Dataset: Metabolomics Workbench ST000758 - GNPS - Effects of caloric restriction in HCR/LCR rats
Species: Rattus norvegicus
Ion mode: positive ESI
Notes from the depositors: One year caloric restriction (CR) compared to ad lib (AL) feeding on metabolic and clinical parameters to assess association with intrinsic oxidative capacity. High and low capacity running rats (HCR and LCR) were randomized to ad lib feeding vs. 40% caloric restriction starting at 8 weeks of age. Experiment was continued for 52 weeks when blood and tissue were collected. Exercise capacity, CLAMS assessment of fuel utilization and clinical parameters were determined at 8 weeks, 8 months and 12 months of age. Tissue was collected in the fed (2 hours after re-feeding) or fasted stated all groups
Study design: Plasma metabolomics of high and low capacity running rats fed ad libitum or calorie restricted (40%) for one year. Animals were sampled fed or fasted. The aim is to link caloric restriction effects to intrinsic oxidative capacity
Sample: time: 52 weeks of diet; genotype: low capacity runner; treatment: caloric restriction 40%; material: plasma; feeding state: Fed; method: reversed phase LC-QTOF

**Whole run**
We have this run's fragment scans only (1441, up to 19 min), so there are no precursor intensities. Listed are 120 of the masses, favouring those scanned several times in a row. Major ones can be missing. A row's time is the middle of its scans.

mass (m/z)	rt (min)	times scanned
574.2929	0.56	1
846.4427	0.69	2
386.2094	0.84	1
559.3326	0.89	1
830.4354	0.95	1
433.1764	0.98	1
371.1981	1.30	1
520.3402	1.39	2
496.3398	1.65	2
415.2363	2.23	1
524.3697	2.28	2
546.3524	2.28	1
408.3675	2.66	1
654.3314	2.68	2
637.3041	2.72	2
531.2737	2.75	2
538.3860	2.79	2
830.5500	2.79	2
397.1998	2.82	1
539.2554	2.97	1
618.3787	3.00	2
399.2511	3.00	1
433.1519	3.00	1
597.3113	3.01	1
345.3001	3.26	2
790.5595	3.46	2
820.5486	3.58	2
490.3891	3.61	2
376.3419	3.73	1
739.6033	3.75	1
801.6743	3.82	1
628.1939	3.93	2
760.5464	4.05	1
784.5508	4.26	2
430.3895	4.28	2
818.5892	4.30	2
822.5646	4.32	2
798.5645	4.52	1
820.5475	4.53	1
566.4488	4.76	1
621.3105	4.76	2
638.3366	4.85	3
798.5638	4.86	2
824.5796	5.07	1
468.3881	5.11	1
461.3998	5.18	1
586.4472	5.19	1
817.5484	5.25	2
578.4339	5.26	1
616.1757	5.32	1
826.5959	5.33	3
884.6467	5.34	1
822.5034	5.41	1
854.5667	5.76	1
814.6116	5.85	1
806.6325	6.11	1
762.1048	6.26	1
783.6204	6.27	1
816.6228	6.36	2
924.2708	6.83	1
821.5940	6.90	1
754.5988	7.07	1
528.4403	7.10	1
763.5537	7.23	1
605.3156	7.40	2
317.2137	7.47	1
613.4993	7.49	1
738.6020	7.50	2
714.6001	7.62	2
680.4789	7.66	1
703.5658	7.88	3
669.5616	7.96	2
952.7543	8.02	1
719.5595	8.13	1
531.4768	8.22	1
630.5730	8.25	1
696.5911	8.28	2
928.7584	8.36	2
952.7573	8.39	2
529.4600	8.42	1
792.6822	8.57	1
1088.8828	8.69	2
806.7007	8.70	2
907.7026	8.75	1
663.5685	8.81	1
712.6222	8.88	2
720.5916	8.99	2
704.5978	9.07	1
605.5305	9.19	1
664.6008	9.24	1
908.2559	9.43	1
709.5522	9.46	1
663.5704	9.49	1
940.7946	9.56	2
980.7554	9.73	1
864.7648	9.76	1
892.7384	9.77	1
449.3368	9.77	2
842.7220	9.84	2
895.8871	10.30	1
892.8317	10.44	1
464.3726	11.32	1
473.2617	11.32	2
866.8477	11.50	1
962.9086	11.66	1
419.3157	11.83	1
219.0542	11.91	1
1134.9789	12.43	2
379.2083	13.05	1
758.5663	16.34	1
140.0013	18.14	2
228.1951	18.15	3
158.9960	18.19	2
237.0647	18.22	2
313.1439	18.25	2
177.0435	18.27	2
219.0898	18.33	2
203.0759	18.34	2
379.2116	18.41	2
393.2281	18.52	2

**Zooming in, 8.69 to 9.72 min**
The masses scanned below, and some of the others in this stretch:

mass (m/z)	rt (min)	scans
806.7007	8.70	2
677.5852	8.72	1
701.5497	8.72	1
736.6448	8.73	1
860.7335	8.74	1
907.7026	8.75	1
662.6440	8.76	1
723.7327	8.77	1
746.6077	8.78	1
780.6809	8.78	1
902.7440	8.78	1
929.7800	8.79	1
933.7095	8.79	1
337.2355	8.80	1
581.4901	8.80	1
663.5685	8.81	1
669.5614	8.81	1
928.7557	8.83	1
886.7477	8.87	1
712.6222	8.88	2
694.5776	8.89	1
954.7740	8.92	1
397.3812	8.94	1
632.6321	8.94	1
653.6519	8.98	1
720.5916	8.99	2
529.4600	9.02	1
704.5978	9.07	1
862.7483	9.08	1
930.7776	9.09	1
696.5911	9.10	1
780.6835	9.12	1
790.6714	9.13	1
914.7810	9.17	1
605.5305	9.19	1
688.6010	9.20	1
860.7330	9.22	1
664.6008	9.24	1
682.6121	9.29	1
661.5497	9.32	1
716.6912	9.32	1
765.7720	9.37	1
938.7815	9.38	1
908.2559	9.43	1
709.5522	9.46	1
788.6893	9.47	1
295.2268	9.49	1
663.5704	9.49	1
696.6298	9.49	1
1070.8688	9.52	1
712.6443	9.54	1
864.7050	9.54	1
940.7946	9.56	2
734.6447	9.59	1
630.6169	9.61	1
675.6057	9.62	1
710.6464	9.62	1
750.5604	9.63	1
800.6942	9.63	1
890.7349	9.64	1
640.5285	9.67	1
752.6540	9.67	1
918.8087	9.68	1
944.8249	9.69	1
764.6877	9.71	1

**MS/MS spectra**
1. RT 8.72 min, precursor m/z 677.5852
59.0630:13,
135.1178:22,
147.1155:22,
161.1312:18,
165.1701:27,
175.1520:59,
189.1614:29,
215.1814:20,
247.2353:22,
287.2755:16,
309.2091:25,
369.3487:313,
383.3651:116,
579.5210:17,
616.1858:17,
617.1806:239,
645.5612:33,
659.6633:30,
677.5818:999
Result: Precursor loses CH4O to 645.5612. Low-mass fragments fit 135.1178 C10H15+. No formula scored well. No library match.

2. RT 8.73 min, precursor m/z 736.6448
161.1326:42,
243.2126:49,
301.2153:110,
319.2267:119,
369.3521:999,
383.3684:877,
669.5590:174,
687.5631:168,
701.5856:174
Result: Formula candidates: C45H86NO6+ 0.71. The first would be C45H82O6 as [M+NH4]+. Assuming C45H86NO6+: fragment formulas: 383.3684 C28H47+, 369.3521 C27H45+, 319.2267 C20H31O3+, 301.2153 C20H29O2+, 243.2126 C18H27+, 161.1326 C12H17+. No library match.

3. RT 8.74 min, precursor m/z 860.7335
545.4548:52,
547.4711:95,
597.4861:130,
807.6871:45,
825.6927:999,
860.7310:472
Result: Composition C53H98NO7+; not identified further.

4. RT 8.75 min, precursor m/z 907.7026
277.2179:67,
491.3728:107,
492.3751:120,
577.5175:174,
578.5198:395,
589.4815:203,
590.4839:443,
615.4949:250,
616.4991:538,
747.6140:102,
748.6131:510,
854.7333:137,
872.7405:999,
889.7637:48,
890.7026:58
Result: Composition C55H96NaO8+; not identified further. Another ion of the same compound would help confirm this.

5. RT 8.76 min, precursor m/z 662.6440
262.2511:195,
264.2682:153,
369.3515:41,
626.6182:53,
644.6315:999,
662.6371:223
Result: Composition C43H84NO3+; not identified further. A better scan would help confirm this.

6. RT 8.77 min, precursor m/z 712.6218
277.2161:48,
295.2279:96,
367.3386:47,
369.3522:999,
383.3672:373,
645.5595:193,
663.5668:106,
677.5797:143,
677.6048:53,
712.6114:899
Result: Best ion formula, uncertain: C46H82NO4+. Estimated probability 0.65.
Fragment ions: 645.5595 C45H73O2+; 383.3672 C28H47+; 369.3522 C27H45+; 367.3386 C27H43+; 295.2279 C18H31O3+; 277.2161 C18H29O2+
Structure candidates for C46H78O4 [M+NH4]+, most likely first: CCCCCCCCC=CCCCCCCCC(=O)OC(=O)OC1CCC2(C)C(=CCC3C2CCC2(C)C(C(C)CCCC(C)C)CCC32)C1 26%; CCCCCC=CC=CC(CCCCCCCC(=O)OC1CCC2(C)C(=CCC3C2CCC2(C)C(C(C)CCC(C)C(C)C)CCC32)C1)OO (in silico) 4%; not listed 70%

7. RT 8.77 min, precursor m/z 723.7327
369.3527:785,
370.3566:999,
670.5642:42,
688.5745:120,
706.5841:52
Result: Formula candidates: C46H95N2O3+ 0.59. The first would be C46H94N2O3 as [M+H]+. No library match.

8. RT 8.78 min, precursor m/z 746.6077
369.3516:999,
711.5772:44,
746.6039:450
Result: Likely the lipid CE 22:6;O2 (C49H76O4, [M+NH4]+). Estimated probability 0.80.
Fragment ions: 746.6039 precursor; 711.5772 C49H75O3+ loss of H2O + NH3; 369.3516 C27H45+

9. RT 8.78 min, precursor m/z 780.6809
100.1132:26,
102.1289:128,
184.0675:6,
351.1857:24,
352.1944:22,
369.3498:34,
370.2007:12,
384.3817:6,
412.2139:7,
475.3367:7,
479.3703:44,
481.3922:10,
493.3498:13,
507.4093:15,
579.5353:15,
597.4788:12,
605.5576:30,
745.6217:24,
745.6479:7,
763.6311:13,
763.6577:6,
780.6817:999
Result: Low-mass fragments fit 102.1289 C6H16N+, 100.1132 C6H14N+. No formula scored well. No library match.

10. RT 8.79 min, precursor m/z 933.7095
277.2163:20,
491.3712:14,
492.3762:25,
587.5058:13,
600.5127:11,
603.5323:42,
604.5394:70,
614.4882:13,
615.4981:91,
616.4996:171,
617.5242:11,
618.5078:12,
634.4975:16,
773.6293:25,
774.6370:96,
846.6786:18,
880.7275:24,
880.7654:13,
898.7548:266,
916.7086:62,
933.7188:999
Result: Best ion formula, uncertain: C57H98NaO8+. Another ion of the same compound would help confirm this.

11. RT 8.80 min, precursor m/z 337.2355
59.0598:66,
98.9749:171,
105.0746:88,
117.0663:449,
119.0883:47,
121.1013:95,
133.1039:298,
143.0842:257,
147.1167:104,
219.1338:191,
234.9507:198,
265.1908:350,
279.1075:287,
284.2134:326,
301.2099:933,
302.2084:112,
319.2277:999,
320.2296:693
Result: Best ion formula, uncertain: C20H33O4+. A better scan would help confirm this.

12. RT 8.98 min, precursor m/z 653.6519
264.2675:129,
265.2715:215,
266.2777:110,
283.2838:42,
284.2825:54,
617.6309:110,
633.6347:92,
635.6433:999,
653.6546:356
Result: Precursor loses H2O to 635.6433, 2 H2O to 617.6309. Formula candidates: C41H85N2O3+ 0.75. The first would be C41H84N2O3 as [M+H]+. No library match.

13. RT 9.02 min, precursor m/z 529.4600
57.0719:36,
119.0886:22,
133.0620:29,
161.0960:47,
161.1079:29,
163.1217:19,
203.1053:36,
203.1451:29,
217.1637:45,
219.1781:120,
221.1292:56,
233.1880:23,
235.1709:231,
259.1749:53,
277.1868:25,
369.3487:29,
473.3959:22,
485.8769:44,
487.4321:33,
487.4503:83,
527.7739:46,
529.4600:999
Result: Precursor loses C2H2O to 487.4503. Low-mass fragments fit 161.1079 C10H13N2+. No formula scored well. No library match.

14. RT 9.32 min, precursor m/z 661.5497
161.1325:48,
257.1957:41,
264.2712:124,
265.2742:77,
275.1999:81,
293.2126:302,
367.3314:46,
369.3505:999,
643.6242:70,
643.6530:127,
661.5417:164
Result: Formula candidates: C40H73N2O5+ 0.17. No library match.

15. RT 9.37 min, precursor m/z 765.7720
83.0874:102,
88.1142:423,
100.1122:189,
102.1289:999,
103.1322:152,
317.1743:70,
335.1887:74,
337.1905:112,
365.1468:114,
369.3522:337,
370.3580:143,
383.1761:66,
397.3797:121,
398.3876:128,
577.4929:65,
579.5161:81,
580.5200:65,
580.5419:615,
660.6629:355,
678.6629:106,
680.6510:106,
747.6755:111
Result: Low-mass fragments fit 102.1289 C6H16N+, 100.1122 C6H14N+. No formula scored well. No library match.

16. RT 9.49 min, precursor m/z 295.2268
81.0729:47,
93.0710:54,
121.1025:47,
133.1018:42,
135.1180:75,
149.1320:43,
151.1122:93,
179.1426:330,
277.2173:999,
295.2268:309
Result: [M+H]+ of FA 18:3;O, C18H30O3; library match, given at the level the spectrum supports. Compound class: fatty acid.
Fragment ions: 295.2268 precursor; 277.2173 C18H29O2+ loss of H2O; 179.1426 C12H19O+ loss of C6H12O2; 151.1122 C10H15O+ loss of C8H16O2; 149.1320 C11H17+ loss of C7H14O3; 135.1180 C10H15+ loss of C8H16O3; 133.1018 C10H13+ loss of C8H18O3; 121.1025 C9H13+ loss of C9H18O3; 93.0710 C7H9+

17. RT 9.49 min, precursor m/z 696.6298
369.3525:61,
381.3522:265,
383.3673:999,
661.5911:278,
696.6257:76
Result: Formula candidates: C46H82NO3+ 0.87. The first would be C46H78O3 as [M+NH4]+. Assuming C46H82NO3+: assigned ions: 661.5911 C46H77O2+, 383.3673 C28H47+, 381.3522 C28H45+, 369.3525 C27H45+. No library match.

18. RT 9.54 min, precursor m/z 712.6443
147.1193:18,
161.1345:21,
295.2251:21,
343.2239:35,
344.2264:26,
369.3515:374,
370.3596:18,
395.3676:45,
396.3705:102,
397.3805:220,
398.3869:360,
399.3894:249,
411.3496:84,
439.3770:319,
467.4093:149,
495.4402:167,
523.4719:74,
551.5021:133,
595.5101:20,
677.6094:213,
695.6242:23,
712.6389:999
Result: triacylglycerol; TG 40:0; C43H82O6; [M+NH4]+. Only the total of carbons and double bonds is known.
Fragment ions: 712.6389 precursor; 695.6242 C43H83O6+ loss of NH3; 677.6094 C43H81O5+ loss of H2O + NH3; 551.5021 C35H67O4+ loss of C8H19NO2; 523.4719 C33H63O4+ loss of C10H23NO2; 495.4402 C31H59O4+; 467.4093 C29H55O4+; 439.3770 C27H51O4+; 411.3496 C25H47O4+; 369.3515 C27H45+

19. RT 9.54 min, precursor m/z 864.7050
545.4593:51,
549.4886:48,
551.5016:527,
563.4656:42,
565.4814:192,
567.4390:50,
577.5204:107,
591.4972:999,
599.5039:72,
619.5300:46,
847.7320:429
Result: Best ion formula, uncertain: C55H94NO6+.
Fragment ions: 619.5300 C39H71O5+; 599.5039 C39H67O4+; 591.4972 C37H67O5+; 577.5204 C37H69O4+; 567.4390 C37H59O4+; 565.4814 C35H65O5+; 563.4656 C35H63O5+; 549.4886 C35H65O4+; 545.4593 C35H61O4+

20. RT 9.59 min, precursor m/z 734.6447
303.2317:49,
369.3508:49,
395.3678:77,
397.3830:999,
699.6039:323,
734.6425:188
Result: Ion C49H84NO3+, likely [M+NH4]+ of C49H80O3; structure open. Estimated probability 0.96. Likely class: Steroids and steroid derivatives.
Fragment ions: 734.6425 precursor; 397.3830 C29H49+; 395.3678 C29H47+; 369.3508 C27H45+; 303.2317 C20H31O2+
Structure candidates for C49H80O3 [M+NH4]+, most likely first: CCCCCC=CCC=CCC=CC=CC(O)CCCC(=O)OC1CCC2(C)C(=CCC3C2CCC2(C)C(C(C)CCC(CC)C(C)C)CCC32)C1 (in silico) 6%; CCCCCC(O)C=CC=CCC=CCC=CCCCC(=O)OC1CCC2(C)C(=CCC3C2CCC2(C)C(C(C)CCC(CC)C(C)C)CCC32)C1 (in silico) 4%; not listed 90%

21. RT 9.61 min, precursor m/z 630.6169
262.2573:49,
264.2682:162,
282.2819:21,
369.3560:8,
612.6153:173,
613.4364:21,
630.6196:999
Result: Cer 18:1;O2/24:1, C42H81NO3, [M+H-H2O]+; ceramide by its class-specific fragments.
Fragment ions: 630.6196 precursor; 264.2682 C18H34N+

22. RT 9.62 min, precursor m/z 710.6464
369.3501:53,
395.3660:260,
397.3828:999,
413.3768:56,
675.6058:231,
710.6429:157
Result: Ion C47H84NO3+, likely [M+NH4]+ of C47H80O3; structure open. Estimated probability 0.97. Likely class: Steroids and steroid derivatives.
Fragment ions: 710.6429 precursor; 675.6058 C47H79O2+ loss of H2O + NH3; 413.3768 C29H49O+; 397.3828 C29H49+; 395.3660 C29H47+
Structure candidates for C47H80O3 [M+NH4]+, most likely first: CCC=CCC=CCC=CCCCCCCCC(=O)OC1(O)CCCC2CCC3C4CCC(C(C)CCC(CC)C(C)C)C4(C)CCC3C21C 7%; CCCCCC=CC=CC(O)CCCCCCCC(=O)OC1CCC2(C)C(=CCC3C2CCC2(C)C(C(C)CCC(CC)C(C)C)CCC32)C1 (in silico) 6%; CCCCCC(O)C=CC=CCCCCCCCC(=O)OC1CCC2(C)C(=CCC3C2CCC2(C)C(C(C)CCC(CC)C(C)C)CCC32)C1 (in silico) 5%; CCCCCC1OC1CC=CCCCCCCCC(=O)OC1CCC2(C)C(=CCC3C2CCC2(C)C(C(C)CCC(CC)C(C)C)CCC32)C1 (in silico) 4%; not listed 78%

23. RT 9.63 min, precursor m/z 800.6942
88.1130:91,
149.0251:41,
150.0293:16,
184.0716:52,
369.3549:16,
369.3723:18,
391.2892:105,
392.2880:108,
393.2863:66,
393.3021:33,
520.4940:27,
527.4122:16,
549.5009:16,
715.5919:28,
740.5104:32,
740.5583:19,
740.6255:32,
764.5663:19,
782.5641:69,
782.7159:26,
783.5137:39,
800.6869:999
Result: Low-mass fragments fit 88.1130 C5H14N+. No formula scored well. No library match.

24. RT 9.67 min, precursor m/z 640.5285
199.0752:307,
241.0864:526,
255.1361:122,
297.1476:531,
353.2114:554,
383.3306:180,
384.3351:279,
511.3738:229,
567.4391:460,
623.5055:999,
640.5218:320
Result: Ion C41H70NO4+, likely [M+NH4]+ of C41H66O4; structure open. Estimated probability 0.96.
Fragment ions: 623.5055 C41H67O4+ loss of NH3; 567.4391 C37H59O4+ loss of C4H11N; 383.3306 C27H43O+; 241.0864 C15H13O3+; 199.0752 C13H11O2+

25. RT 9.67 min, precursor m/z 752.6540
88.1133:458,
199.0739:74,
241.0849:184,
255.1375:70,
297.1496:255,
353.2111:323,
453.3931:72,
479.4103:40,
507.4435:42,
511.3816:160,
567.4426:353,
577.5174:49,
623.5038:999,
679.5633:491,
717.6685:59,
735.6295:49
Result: Best ion formula, uncertain: C49H86NO4+. Another ion of the same compound would help confirm this. Estimated probability 0.67.
Fragment ions: 735.6295 C49H83O4+ loss of NH3; 623.5038 C41H67O4+ loss of C8H19N; 577.5174 C37H69O4+ loss of C12H17N; 567.4426 C37H59O4+ loss of C12H27N; 511.3816 C33H51O4+; 507.4435 C32H59O4+; 479.4103 C30H55O4+; 453.3931 C28H53O4+; 353.2111 C23H29O3+; 297.1496 C19H21O3+; 255.1375 C17H19O2+; 88.1133 C5H14N+

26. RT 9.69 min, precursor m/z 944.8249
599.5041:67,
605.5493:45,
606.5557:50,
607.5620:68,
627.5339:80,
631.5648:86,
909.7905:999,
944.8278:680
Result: Best ion formula, uncertain: C59H110NO7+.
Fragment ions: 944.8278 precursor; 909.7905 C59H105O6+ loss of H2O + NH3; 631.5648 C41H75O4+; 627.5339 C41H71O4+; 605.5493 C39H73O4+; 599.5041 C39H67O4+

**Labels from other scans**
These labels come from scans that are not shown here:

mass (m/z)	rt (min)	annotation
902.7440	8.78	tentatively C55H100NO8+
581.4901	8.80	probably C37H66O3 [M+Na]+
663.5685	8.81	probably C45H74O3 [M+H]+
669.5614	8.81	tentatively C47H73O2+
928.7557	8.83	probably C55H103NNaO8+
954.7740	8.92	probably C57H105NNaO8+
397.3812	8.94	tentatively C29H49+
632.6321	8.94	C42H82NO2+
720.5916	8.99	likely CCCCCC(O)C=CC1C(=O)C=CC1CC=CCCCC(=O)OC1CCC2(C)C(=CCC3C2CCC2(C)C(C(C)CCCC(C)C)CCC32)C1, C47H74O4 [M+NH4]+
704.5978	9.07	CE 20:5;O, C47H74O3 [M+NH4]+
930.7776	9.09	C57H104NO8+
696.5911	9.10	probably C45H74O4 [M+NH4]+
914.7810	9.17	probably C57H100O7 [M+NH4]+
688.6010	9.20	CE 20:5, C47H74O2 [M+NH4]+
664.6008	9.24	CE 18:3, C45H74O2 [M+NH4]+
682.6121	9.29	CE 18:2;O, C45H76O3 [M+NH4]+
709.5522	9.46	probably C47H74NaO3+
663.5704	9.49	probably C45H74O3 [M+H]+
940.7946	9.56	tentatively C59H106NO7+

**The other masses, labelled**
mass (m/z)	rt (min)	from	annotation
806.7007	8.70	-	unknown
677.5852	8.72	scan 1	unknown
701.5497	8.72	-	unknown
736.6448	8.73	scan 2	unknown
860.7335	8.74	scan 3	probably C53H98NO7+
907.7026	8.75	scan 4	probably C55H96NaO8+
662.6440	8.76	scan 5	probably C43H84NO3+
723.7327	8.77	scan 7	unknown
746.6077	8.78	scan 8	likely CE 22:6;O2, C49H76O4 [M+NH4]+
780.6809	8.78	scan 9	unknown
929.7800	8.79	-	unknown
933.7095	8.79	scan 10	tentatively C57H98NaO8+
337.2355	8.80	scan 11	tentatively C20H33O4+
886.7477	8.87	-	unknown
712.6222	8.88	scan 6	tentatively C46H82NO4+
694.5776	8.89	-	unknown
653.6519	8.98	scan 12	unknown
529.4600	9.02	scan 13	unknown
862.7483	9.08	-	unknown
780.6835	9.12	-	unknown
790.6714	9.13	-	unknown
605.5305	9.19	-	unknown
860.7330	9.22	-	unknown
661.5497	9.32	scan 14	unknown
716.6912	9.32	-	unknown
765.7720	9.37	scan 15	unknown
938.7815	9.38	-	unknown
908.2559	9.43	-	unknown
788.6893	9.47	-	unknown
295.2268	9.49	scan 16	putatively FA 18:3;O, C18H30O3 [M+H]+
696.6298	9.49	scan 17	unknown
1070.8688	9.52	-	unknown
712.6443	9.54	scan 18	TG 40:0, C43H82O6 [M+NH4]+
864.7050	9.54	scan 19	tentatively C55H94NO6+
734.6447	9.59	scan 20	probably C49H80O3 [M+NH4]+
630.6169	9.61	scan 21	Cer 18:1;O2/24:1, C42H81NO3 [M+H-H2O]+
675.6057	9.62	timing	probably [M+H-H2O]+ of the molecule that gives 710.6464 (C47H80O3)
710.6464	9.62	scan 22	probably C47H80O3 [M+NH4]+
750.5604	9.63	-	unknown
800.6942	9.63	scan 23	unknown
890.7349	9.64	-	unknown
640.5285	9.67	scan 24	probably C41H66O4 [M+NH4]+
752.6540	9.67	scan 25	tentatively C49H86NO4+
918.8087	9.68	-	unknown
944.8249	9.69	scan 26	tentatively C59H110NO7+
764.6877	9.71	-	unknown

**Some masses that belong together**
- At 9.62 min, 2 masses probably come from one molecule, C47H80O3: 710.6464 [M+NH4]+ and 675.6057 [M+H-H2O]+.